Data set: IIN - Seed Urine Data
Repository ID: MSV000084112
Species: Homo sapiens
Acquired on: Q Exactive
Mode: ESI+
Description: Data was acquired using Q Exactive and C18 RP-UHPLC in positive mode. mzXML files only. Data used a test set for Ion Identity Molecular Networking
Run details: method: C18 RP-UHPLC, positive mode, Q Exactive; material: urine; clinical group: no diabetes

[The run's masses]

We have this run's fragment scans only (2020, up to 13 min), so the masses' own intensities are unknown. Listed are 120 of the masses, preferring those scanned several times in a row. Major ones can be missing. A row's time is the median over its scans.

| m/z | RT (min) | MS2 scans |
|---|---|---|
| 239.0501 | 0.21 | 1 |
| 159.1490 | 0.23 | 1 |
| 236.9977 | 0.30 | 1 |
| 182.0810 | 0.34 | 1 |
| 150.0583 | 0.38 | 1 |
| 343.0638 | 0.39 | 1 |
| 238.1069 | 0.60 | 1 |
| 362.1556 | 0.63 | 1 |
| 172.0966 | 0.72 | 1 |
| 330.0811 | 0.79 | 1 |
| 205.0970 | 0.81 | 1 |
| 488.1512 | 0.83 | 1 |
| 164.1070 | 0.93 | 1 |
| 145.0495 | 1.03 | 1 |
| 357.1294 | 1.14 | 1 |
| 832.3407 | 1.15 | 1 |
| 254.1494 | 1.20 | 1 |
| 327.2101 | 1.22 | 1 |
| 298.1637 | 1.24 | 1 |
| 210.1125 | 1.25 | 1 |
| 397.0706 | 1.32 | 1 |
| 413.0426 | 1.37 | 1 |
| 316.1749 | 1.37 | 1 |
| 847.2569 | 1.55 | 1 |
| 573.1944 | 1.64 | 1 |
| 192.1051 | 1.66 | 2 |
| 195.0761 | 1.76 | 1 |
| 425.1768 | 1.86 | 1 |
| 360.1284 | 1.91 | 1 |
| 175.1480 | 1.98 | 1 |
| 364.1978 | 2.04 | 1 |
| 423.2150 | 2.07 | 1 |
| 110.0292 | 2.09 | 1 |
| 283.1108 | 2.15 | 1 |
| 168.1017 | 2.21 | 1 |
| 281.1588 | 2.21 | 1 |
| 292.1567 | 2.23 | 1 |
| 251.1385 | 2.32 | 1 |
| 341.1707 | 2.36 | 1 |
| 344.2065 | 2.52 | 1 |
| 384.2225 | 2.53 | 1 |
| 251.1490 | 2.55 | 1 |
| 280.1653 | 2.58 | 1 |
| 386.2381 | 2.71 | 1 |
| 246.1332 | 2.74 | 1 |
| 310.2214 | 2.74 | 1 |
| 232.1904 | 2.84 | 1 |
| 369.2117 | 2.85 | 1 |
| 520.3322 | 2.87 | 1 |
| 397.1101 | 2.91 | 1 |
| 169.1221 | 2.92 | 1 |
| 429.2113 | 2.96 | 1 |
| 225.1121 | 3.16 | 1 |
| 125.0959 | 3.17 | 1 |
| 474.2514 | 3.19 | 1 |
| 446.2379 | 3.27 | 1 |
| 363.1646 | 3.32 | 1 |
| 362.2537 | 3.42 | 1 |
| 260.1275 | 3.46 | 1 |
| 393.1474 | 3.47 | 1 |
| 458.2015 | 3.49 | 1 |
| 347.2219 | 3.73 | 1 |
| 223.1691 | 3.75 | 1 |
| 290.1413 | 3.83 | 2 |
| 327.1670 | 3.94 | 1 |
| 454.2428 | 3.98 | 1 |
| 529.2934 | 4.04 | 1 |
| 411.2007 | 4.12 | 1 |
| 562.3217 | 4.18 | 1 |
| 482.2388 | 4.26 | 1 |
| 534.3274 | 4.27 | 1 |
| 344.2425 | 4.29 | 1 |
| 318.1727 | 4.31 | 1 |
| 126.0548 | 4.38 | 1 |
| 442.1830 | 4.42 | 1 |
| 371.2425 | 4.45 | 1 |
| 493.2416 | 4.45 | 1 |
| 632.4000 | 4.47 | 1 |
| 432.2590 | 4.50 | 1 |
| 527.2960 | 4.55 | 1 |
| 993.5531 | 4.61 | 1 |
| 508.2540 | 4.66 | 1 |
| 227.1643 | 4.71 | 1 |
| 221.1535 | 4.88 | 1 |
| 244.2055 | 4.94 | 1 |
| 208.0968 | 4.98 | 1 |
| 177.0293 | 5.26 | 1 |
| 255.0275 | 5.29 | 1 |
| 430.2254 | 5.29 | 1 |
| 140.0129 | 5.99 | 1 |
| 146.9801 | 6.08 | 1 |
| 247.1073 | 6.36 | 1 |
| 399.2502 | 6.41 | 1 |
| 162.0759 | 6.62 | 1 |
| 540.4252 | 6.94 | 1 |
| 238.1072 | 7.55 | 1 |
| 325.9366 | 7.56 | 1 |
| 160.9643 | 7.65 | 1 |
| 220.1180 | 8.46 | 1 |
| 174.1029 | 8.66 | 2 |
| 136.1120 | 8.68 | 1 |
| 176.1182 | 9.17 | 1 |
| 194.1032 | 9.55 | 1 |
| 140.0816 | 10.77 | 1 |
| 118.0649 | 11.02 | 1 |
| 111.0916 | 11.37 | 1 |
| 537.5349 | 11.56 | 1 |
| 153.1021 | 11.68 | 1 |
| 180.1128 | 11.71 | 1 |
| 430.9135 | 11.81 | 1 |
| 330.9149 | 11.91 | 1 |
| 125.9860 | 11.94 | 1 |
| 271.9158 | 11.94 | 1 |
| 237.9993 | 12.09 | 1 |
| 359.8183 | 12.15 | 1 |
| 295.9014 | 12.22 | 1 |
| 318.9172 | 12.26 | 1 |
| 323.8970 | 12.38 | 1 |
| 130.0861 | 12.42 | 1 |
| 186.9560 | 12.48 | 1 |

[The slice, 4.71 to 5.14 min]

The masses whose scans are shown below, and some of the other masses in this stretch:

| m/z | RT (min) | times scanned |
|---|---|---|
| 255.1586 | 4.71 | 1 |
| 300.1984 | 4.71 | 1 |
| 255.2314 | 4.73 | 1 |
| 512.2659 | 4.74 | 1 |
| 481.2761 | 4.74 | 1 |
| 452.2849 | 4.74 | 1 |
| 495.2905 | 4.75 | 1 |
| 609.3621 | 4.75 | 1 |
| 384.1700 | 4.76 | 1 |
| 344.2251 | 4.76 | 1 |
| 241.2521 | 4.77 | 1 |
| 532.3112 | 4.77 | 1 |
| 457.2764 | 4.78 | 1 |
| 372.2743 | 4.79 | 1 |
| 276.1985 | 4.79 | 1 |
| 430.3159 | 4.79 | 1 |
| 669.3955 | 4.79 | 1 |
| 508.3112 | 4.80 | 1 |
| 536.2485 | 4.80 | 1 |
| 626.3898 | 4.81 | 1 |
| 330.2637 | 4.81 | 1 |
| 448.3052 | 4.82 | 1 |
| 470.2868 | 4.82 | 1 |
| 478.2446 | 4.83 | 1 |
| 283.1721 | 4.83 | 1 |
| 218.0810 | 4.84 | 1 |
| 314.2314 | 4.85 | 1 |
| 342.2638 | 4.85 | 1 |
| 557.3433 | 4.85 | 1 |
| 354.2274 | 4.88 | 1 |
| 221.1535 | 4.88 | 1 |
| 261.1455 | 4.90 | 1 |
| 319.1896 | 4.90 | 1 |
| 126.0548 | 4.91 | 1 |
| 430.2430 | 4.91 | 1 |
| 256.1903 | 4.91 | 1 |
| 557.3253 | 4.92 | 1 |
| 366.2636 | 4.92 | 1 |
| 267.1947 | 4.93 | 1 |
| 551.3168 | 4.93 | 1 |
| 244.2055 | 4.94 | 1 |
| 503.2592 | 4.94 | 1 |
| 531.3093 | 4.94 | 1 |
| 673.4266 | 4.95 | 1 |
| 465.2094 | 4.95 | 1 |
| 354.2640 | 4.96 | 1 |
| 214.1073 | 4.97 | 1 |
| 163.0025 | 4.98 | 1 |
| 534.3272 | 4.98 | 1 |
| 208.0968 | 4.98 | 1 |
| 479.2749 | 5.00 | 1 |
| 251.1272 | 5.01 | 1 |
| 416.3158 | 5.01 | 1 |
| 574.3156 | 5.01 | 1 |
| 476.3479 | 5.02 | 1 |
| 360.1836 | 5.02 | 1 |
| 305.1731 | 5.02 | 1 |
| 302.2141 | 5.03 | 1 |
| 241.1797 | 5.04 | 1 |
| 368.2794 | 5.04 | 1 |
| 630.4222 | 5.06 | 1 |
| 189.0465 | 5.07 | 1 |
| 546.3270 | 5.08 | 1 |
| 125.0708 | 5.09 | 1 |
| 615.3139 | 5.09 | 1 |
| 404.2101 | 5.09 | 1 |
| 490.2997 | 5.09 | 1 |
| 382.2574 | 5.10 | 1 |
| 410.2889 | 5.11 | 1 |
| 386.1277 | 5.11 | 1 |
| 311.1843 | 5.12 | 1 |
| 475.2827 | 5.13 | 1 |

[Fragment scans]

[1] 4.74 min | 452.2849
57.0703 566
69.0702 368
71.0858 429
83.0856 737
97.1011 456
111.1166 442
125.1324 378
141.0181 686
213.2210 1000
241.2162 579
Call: Tentative composition C21H42NO9+.
Assigned peaks:
- 57.0703 C4H9+
- 69.0702 C5H9+
- 71.0858 C5H11+
- 83.0856 C6H11+
- 97.1011 C7H13+
- 111.1166 C8H15+
- 125.1324 C9H17+
- 141.0181 C6H5O4+
- 213.2210 C14H29O+
- 241.2162 C15H29O2+

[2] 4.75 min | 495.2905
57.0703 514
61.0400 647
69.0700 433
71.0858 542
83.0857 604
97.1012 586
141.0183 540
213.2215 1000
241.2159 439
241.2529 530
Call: Ranked ion formulas (unconfirmed): C22H43N2O10+, score 0.66. If C22H43N2O10+: assigned ions: 241.2529 C16H33O+, 241.2159 C15H29O2+, 213.2215 C14H29O+, 141.0183 C6H5O4+, 97.1012 C7H13+, 83.0857 C6H11+, 71.0858 C5H11+, 69.0700 C5H9+, 57.0703 C4H9+.

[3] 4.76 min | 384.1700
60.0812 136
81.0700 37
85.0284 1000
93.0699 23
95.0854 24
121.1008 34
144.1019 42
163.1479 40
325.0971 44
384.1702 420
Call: Ranked ion formulas (unconfirmed): C24H22N3O2+, score 0.81. Top candidate: [M+H]+ of C24H21N3O2. If C24H22N3O2+: peaks explained: 325.0971 C21H13N2O2+, 85.0284 C4H5O2+, 60.0812 C3H10N+.

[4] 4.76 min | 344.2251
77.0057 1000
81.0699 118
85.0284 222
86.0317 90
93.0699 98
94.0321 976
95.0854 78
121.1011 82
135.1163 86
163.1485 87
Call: Ion formula C18H34NO3S+; adduct and structure open.
Assigned peaks:
- 77.0057 C2H5OS+
- 81.0699 C6H9+
- 85.0284 C4H5O2+
- 93.0699 C7H9+
- 94.0321 C2H8NOS+
- 95.0854 C7H11+
- 121.1011 C9H13+
- 135.1163 C10H15+
- 163.1485 C12H19+

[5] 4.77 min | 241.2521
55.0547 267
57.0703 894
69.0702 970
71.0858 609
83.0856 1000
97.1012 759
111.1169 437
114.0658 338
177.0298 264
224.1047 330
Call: Ion formula C16H33O+; adduct and structure open.
Assigned peaks:
- 55.0547 C4H7+
- 57.0703 C4H9+
- 69.0702 C5H9+
- 71.0858 C5H11+
- 83.0856 C6H11+
- 97.1012 C7H13+
- 111.1169 C8H15+

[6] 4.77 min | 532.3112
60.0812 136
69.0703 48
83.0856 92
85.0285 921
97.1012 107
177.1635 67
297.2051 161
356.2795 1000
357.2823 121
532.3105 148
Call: Tentative composition C26H46NO10+.
Assigned peaks:
- 60.0812 C3H10N+
- 69.0703 C5H9+
- 83.0856 C6H11+
- 85.0285 C4H5O2+
- 97.1012 C7H13+
- 177.1635 C13H21+
- 297.2051 C17H29O4+
- 356.2795 C20H38NO4+
- 532.3105 C26H46NO10+ precursor

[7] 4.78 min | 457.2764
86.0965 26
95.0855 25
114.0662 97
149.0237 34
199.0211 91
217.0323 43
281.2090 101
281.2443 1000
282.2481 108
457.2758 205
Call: Precursor loses C6H8O6 to 281.2443. Low-mass fragments fit 114.0662 C4H8N3O+. Ranked ion formulas (unconfirmed): C20H37N6O6+, score 0.23.

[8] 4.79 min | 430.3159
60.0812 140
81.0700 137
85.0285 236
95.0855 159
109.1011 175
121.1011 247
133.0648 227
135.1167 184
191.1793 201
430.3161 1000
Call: [M+H]+ of CAR 16:1;O2, C23H43NO6 (rule-based lipid annotation).
Assigned peaks:
- 60.0812 C3H10N+
- 81.0700 C6H9+
- 85.0285 C4H5O2+
- 95.0855 C7H11+
- 109.1011 C8H13+
- 121.1011 C9H13+
- 133.0648 C9H9O+
- 135.1167 C10H15+
- 191.1793 C14H23+
- 430.3161 C23H44NO6+ precursor

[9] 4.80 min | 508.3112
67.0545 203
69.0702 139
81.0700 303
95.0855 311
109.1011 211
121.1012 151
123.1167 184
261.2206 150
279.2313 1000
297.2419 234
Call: C24H46NO10+; most likely C24H42O10 as [M+NH4]+. No structure assigned.
Assigned peaks:
- 67.0545 C5H7+
- 69.0702 C5H9+
- 81.0700 C6H9+
- 95.0855 C7H11+
- 109.1011 C8H13+
- 121.1012 C9H13+
- 123.1167 C9H15+
- 261.2206 C18H29O+
- 279.2313 C18H31O2+
- 297.2419 C18H33O3+
Ranked candidates for C24H42O10 [M+NH4]+:
- 12-Hydroxy-13-O-glucuronoside-octadec-9Z-enoate, CCCCCC(O)C(CC=CCCCCCCCC(=O)O)OC1OC(C(=O)O)C(O)C(O)C1O 0.11
- 12-O-Glucuronoside-13-hydroxyoctadec-9Z-enoate, CCCCCC(OC1OC(C(=O)O)C(O)C(O)C1O)C(O)CC=CCCCCCCCC(=O)O 0.11
- 9-Hydroxy-10-O-glucuronoside-12Z-octadecenoate, CCCCCC=CCC(OC1OC(C(=O)O)C(O)C(O)C1O)C(O)CCCCCCCC(=O)O 0.06
- 10-Hydroxy-octadec-12Z-enoate-9-glucuronide, CCCCCC=CCC(O)C(CCCCCCCC(=O)O)OC1OC(C(=O)O)C(O)C(O)C1O 0.04
- something else 0.68

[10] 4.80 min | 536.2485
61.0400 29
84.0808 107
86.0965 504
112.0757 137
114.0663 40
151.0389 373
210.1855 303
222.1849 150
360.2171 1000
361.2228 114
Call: C27H38NO10+; most likely C27H37NO10 as [M+H]+. No structure assigned.
Assigned peaks:
- 84.0808 C5H10N+
- 86.0965 C5H12N+
- 112.0757 C6H10NO+
- 151.0389 C8H7O3+
- 210.1855 C13H24NO+
- 222.1849 C14H24NO+
- 360.2171 C21H30NO4+

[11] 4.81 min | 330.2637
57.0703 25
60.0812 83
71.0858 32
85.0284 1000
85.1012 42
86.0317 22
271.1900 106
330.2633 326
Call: Level 3: CAR 11:0 | C18H35NO4 | [M+H]+.
Assigned peaks:
- 60.0812 C3H10N+
- 85.0284 C4H5O2+
- 85.1012 C6H13+
- 271.1900 C15H27O4+
- 330.2633 C18H36NO4+ precursor

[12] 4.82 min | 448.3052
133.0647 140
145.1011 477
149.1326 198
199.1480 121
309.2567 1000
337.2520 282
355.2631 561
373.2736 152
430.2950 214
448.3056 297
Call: Ion formula C26H42NO5+; adduct and structure open.
Assigned peaks:
- 133.0647 C9H9O+
- 145.1011 C11H13+
- 149.1326 C11H17+
- 199.1480 C15H19+
- 309.2567 C23H33+
- 337.2520 C24H33O+
- 355.2631 C24H35O2+
- 373.2736 C24H37O3+
- 430.2950 C26H40NO4+
- 448.3056 C26H42NO5+ precursor

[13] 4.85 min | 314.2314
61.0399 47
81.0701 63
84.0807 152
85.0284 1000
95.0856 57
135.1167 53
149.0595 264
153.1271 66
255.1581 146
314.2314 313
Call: Level 3: CAR 10:1 | C17H31NO4 | [M+H]+.
Assigned peaks:
- 81.0701 C6H9+
- 84.0807 C5H10N+
- 85.0284 C4H5O2+
- 95.0856 C7H11+
- 135.1167 C10H15+
- 149.0595 C9H9O2+
- 153.1271 C10H17O+
- 255.1581 C14H23O4+
- 314.2314 C17H32NO4+ precursor

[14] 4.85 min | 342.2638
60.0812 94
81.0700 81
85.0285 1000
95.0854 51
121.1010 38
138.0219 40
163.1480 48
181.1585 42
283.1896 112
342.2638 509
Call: [M+H]+ of CAR 12:1, C19H35NO4 (rule-based lipid annotation).
Assigned peaks:
- 60.0812 C3H10N+
- 81.0700 C6H9+
- 85.0285 C4H5O2+
- 95.0854 C7H11+
- 163.1480 C12H19+
- 181.1585 C12H21O+
- 283.1896 C16H27O4+
- 342.2638 C19H36NO4+ precursor

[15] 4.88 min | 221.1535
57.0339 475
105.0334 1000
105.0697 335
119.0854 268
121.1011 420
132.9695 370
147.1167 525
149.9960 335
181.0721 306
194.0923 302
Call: Ion formula C14H21O2+; adduct and structure open.
Assigned peaks:
- 57.0339 C3H5O+
- 105.0334 C7H5O+
- 105.0697 C8H9+
- 119.0854 C9H11+
- 121.1011 C9H13+
- 147.1167 C11H15+

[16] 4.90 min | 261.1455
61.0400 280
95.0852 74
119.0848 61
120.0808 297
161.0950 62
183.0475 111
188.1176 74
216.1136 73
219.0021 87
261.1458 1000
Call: Low-mass fragments fit 119.0848 C9H11+, 95.0852 C7H11+.

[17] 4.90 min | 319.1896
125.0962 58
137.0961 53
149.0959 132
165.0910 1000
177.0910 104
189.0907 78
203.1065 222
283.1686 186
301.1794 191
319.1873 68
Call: Ion formula C19H27O4+; adduct and structure open.
Assigned peaks:
- 125.0962 C8H13O+
- 137.0961 C9H13O+
- 149.0959 C10H13O+
- 165.0910 C10H13O2+
- 177.0910 C11H13O2+
- 189.0907 C12H13O2+
- 203.1065 C13H15O2+
- 283.1686 C19H23O2+
- 301.1794 C19H25O3+
- 319.1873 C19H27O4+ precursor

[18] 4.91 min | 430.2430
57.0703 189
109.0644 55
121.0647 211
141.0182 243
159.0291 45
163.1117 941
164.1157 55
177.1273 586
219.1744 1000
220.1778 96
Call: C21H36NO8+; most likely C21H32O8 as [M+NH4]+. No structure assigned.
Assigned peaks:
- 57.0703 C4H9+
- 109.0644 C7H9O+
- 121.0647 C8H9O+
- 141.0182 C6H5O4+
- 159.0291 C6H7O5+
- 163.1117 C11H15O+
- 177.1273 C12H17O+
- 219.1744 C15H23O+

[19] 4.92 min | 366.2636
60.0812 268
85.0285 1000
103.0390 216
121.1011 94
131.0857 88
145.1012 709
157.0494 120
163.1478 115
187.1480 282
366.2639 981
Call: Level 3: CAR 14:3 | C21H35NO4 | [M+H]+.
Assigned peaks:
- 60.0812 C3H10N+
- 85.0285 C4H5O2+
- 103.0390 C4H7O3+
- 121.1011 C9H13+
- 131.0857 C10H11+
- 145.1012 C11H13+
- 157.0494 C7H9O4+
- 163.1478 C12H19+
- 187.1480 C14H19+
- 366.2639 C21H36NO4+ precursor

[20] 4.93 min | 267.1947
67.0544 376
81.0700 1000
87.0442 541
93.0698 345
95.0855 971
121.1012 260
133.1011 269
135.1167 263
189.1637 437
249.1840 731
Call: Ion formula C16H27O3+; adduct and structure open.
Assigned peaks:
- 67.0544 C5H7+
- 81.0700 C6H9+
- 87.0442 C4H7O2+
- 93.0698 C7H9+
- 95.0855 C7H11+
- 121.1012 C9H13+
- 133.1011 C10H13+
- 135.1167 C10H15+
- 189.1637 C14H21+
- 249.1840 C16H25O2+

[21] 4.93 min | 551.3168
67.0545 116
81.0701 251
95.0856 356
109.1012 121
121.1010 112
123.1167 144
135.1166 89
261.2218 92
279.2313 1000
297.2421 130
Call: Low-mass fragments fit 135.1166 C10H15+, 123.1167 C9H15+, 121.1010 C9H13+, 109.1012 C8H13+, 95.0856 C7H11+, 81.0701 C6H9+, 67.0545 C5H7+.

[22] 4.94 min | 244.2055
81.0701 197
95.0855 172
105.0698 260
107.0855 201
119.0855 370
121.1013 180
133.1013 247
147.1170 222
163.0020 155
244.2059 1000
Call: Ion formula C17H26N+; adduct and structure open.
Assigned peaks:
- 81.0701 C6H9+
- 95.0855 C7H11+
- 105.0698 C8H9+
- 107.0855 C8H11+
- 119.0855 C9H11+
- 121.1013 C9H13+
- 133.1013 C10H13+
- 147.1170 C11H15+
- 244.2059 C17H26N+ precursor

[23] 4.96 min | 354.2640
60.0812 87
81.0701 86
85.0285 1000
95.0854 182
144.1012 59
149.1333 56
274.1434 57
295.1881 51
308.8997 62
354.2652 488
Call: Fragments are those of a acylcarnitine. Mass fits CAR 13:2, C20H35NO4, as [M+H]+.
Assigned peaks:
- 60.0812 C3H10N+
- 81.0701 C6H9+
- 85.0285 C4H5O2+
- 95.0854 C7H11+
- 144.1012 C7H14NO2+
- 149.1333 C11H17+
- 354.2652 C20H36NO4+ precursor

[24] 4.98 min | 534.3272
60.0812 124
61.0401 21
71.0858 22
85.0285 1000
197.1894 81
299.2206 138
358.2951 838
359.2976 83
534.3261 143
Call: Precursor loses C6H8O6 to 358.2951. Low-mass fragments fit 85.0285 C4H5O2+, 60.0812 C3H10N+.

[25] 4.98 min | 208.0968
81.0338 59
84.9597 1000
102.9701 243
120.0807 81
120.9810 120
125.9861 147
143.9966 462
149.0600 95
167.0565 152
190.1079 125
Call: Tentative composition C11H14NO3+. Possibly formed in the source. Some main peaks are unassigned, so the spectrum may be mixed.

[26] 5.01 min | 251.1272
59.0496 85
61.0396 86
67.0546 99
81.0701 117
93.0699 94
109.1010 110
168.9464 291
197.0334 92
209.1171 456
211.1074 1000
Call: Ion formula C14H19O4+; adduct and structure open. A better scan would help confirm this. Some main peaks are unassigned, so the spectrum may be mixed.

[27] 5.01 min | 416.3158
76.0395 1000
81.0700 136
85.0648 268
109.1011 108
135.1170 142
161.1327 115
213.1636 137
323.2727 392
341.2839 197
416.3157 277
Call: Ion formula C26H42NO3+; adduct and structure open.
Assigned peaks:
- 76.0395 C2H6NO2+
- 81.0700 C6H9+
- 85.0648 C5H9O+
- 109.1011 C8H13+
- 135.1170 C10H15+
- 161.1327 C12H17+
- 213.1636 C16H21+
- 323.2727 C24H35+
- 341.2839 C24H37O+
- 416.3157 C26H42NO3+ precursor

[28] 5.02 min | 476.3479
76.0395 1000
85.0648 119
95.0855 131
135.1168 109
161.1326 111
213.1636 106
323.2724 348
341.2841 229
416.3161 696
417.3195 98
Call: C27H46N3O4+; most likely C27H45N3O4 as [M+H]+. No structure assigned.
Assigned peaks:
- 76.0395 C2H6NO2+
- 85.0648 C5H9O+
- 95.0855 C7H11+
- 135.1168 C10H15+
- 161.1326 C12H17+
- 213.1636 C16H21+
- 323.2724 C24H35+
- 341.2841 C24H37O+
- 416.3161 C26H42NO3+
Ranked candidates for C27H45N3O4 [M+H]+:
- CC(CCC(=O)NCC(=O)O)C1CCC2C3CCC4CC(NC(N)=O)CCC4(C)C3CCC12C (in silico) 0.15
- something else 0.85

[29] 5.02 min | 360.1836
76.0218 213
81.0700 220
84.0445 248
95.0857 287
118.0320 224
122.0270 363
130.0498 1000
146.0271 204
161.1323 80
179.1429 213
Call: C17H30NO5S+; most likely C17H29NO5S as [M+H]+. No structure assigned.
Assigned peaks:
- 76.0218 C2H6NS+
- 81.0700 C6H9+
- 84.0445 C4H6NO+
- 95.0857 C7H11+
- 118.0320 C4H8NOS+
- 122.0270 C3H8NO2S+
- 130.0498 C5H8NO3+
- 146.0271 C5H8NO2S+
- 161.1323 C12H17+
- 179.1429 C12H19O+
Ranked candidates for C17H29NO5S [M+H]+:
- CCCCCCCC=CC(CC(=O)O)SCC(NC(C)=O)C(=O)O (in silico) 0.10
- CCCCCCCCC1OC(=O)CC1SCC(NC(C)=O)C(=O)O (in silico) 0.03
- something else 0.87

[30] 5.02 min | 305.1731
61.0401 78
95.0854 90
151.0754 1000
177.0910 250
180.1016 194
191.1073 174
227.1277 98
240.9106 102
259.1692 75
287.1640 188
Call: Tentative composition C18H25O4+.
Assigned peaks:
- 95.0854 C7H11+
- 151.0754 C9H11O2+
- 177.0910 C11H13O2+
- 191.1073 C12H15O2+
- 227.1277 C12H19O4+
- 259.1692 C17H23O2+
- 287.1640 C18H23O3+

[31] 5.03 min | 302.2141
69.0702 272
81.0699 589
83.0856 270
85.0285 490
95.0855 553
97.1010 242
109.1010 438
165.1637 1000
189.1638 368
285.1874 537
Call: Tentative composition C16H32NO2S+.
Assigned peaks:
- 69.0702 C5H9+
- 81.0699 C6H9+
- 83.0856 C6H11+
- 85.0285 C4H5O2+
- 95.0855 C7H11+
- 97.1010 C7H13+
- 109.1010 C8H13+
- 165.1637 C12H21+
- 189.1638 C14H21+
- 285.1874 C16H29O2S+

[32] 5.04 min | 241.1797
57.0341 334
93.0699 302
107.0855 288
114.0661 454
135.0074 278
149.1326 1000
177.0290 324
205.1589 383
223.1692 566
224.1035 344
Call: C14H25O3+; most likely C14H24O3 as [M+H]+. No structure assigned.
Assigned peaks:
- 57.0341 C3H5O+
- 93.0699 C7H9+
- 107.0855 C8H11+
- 149.1326 C11H17+
- 205.1589 C14H21O+
- 223.1692 C14H23O2+

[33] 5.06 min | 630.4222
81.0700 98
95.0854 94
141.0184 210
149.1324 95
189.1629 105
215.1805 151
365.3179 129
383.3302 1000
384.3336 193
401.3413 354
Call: C33H60NO10+; most likely C33H56O10 as [M+NH4]+. No structure assigned.

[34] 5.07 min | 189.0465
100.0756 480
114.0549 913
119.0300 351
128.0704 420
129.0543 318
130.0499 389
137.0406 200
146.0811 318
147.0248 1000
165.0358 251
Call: Low-mass fragments fit 130.0499 C5H8NO3+, 128.0704 C6H10NO2+, 114.0549 C5H8NO2+.

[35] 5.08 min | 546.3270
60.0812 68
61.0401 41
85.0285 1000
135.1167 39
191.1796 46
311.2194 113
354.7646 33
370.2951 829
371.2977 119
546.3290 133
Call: Tentative composition C27H48NO10+.
Assigned peaks:
- 60.0812 C3H10N+
- 85.0285 C4H5O2+
- 191.1796 C14H23+
- 370.2951 C21H40NO4+
- 546.3290 C27H48NO10+ precursor

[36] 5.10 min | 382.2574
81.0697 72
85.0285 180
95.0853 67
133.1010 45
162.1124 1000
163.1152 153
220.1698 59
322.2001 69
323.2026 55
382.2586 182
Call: C21H36NO5+; most likely C21H35NO5 as [M+H]+. No structure assigned.
Assigned peaks:
- 81.0697 C6H9+
- 85.0285 C4H5O2+
- 95.0853 C7H11+
- 133.1010 C10H13+
- 162.1124 C7H16NO3+
- 220.1698 C14H22NO+
- 322.2001 C18H28NO4+
- 382.2586 C21H36NO5+ precursor

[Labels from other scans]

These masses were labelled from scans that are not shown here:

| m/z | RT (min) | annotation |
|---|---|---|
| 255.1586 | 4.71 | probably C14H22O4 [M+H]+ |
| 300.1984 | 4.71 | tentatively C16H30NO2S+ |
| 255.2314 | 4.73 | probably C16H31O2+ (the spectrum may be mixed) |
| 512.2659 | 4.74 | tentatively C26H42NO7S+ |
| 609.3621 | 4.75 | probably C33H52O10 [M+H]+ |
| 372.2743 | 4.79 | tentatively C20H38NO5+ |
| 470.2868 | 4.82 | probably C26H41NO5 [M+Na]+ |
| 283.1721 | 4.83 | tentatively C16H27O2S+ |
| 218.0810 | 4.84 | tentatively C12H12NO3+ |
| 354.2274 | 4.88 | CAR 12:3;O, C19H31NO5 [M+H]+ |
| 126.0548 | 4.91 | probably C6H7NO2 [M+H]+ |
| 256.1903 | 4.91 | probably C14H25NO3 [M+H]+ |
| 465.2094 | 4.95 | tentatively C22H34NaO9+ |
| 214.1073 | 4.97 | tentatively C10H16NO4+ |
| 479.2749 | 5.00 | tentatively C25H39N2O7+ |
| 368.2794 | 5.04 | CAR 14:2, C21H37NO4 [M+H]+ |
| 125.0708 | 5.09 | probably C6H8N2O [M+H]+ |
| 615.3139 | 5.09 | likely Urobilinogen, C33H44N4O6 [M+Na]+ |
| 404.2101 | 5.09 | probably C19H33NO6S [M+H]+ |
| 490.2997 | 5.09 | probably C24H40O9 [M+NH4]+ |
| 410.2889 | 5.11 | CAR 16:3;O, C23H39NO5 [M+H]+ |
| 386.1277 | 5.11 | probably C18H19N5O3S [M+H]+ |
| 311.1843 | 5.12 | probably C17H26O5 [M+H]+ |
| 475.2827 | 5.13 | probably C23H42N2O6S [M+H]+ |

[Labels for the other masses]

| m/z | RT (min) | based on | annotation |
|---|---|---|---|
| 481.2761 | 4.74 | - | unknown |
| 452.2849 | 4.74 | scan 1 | tentatively C21H42NO9+ |
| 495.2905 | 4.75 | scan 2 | unknown |
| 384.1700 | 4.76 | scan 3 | unknown |
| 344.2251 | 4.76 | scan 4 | C18H34NO3S+ |
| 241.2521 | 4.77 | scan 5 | C16H33O+ |
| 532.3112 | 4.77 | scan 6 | tentatively C26H46NO10+ |
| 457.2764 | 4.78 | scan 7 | unknown |
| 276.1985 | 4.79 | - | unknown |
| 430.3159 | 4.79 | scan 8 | CAR 16:1;O2, C23H43NO6 [M+H]+ |
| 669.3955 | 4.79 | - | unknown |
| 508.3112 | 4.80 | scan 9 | probably C24H42O10 [M+NH4]+ |
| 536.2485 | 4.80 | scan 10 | probably C27H37NO10 [M+H]+ |
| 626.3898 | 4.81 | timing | probably [M+NH4]+ of the molecule that gives 609.3621 (C33H52O10) |
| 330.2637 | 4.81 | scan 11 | CAR 11:0, C18H35NO4 [M+H]+ |
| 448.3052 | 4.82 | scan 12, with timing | probably [M+H]+ of the molecule that gives 470.2868 (C26H41NO5) |
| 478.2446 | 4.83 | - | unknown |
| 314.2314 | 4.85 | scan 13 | CAR 10:1, C17H31NO4 [M+H]+ |
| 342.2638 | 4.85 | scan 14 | CAR 12:1, C19H35NO4 [M+H]+ |
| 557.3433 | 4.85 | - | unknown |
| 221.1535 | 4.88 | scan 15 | C14H21O2+ |
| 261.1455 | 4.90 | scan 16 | unknown |
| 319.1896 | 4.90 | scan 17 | C19H27O4+ |
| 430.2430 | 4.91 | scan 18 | probably C21H32O8 [M+NH4]+ |
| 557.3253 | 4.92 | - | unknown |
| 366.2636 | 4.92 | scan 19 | CAR 14:3, C21H35NO4 [M+H]+ |
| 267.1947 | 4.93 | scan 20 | C16H27O3+ |
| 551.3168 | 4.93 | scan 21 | unknown |
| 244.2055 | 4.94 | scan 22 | C17H26N+ |
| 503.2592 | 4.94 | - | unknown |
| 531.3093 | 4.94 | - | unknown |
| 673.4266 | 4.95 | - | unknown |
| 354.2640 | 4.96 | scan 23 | CAR 13:2, C20H35NO4 [M+H]+ |
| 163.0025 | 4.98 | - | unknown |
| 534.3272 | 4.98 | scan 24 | unknown |
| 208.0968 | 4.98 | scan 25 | tentatively C11H14NO3+ (the spectrum may be mixed) |
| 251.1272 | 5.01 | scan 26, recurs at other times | probably C14H19O4+ (the spectrum may be mixed) (perhaps background, or a peak's tail) |
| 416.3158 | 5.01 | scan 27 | C26H42NO3+ |
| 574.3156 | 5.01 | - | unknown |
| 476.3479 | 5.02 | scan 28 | probably C27H45N3O4 [M+H]+ |
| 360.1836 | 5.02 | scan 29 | probably C17H29NO5S [M+H]+ |
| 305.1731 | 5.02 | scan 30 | tentatively C18H25O4+ |
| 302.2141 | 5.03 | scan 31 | tentatively C16H32NO2S+ |
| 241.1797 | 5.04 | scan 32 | probably C14H24O3 [M+H]+ |
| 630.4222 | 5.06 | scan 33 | probably C33H56O10 [M+NH4]+ |
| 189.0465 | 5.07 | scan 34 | unknown |
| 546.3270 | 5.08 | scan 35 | tentatively C27H48NO10+ |
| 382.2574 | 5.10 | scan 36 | probably C21H35NO5 [M+H]+ |

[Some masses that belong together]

- At 4.75 min, 2 masses probably come from one molecule, C33H52O10: 609.3621 [M+H]+ and 626.3898 [M+NH4]+.
- At 4.82 min, 2 masses probably come from one molecule, C26H41NO5: 470.2868 [M+Na]+ and 448.3052 [M+H]+.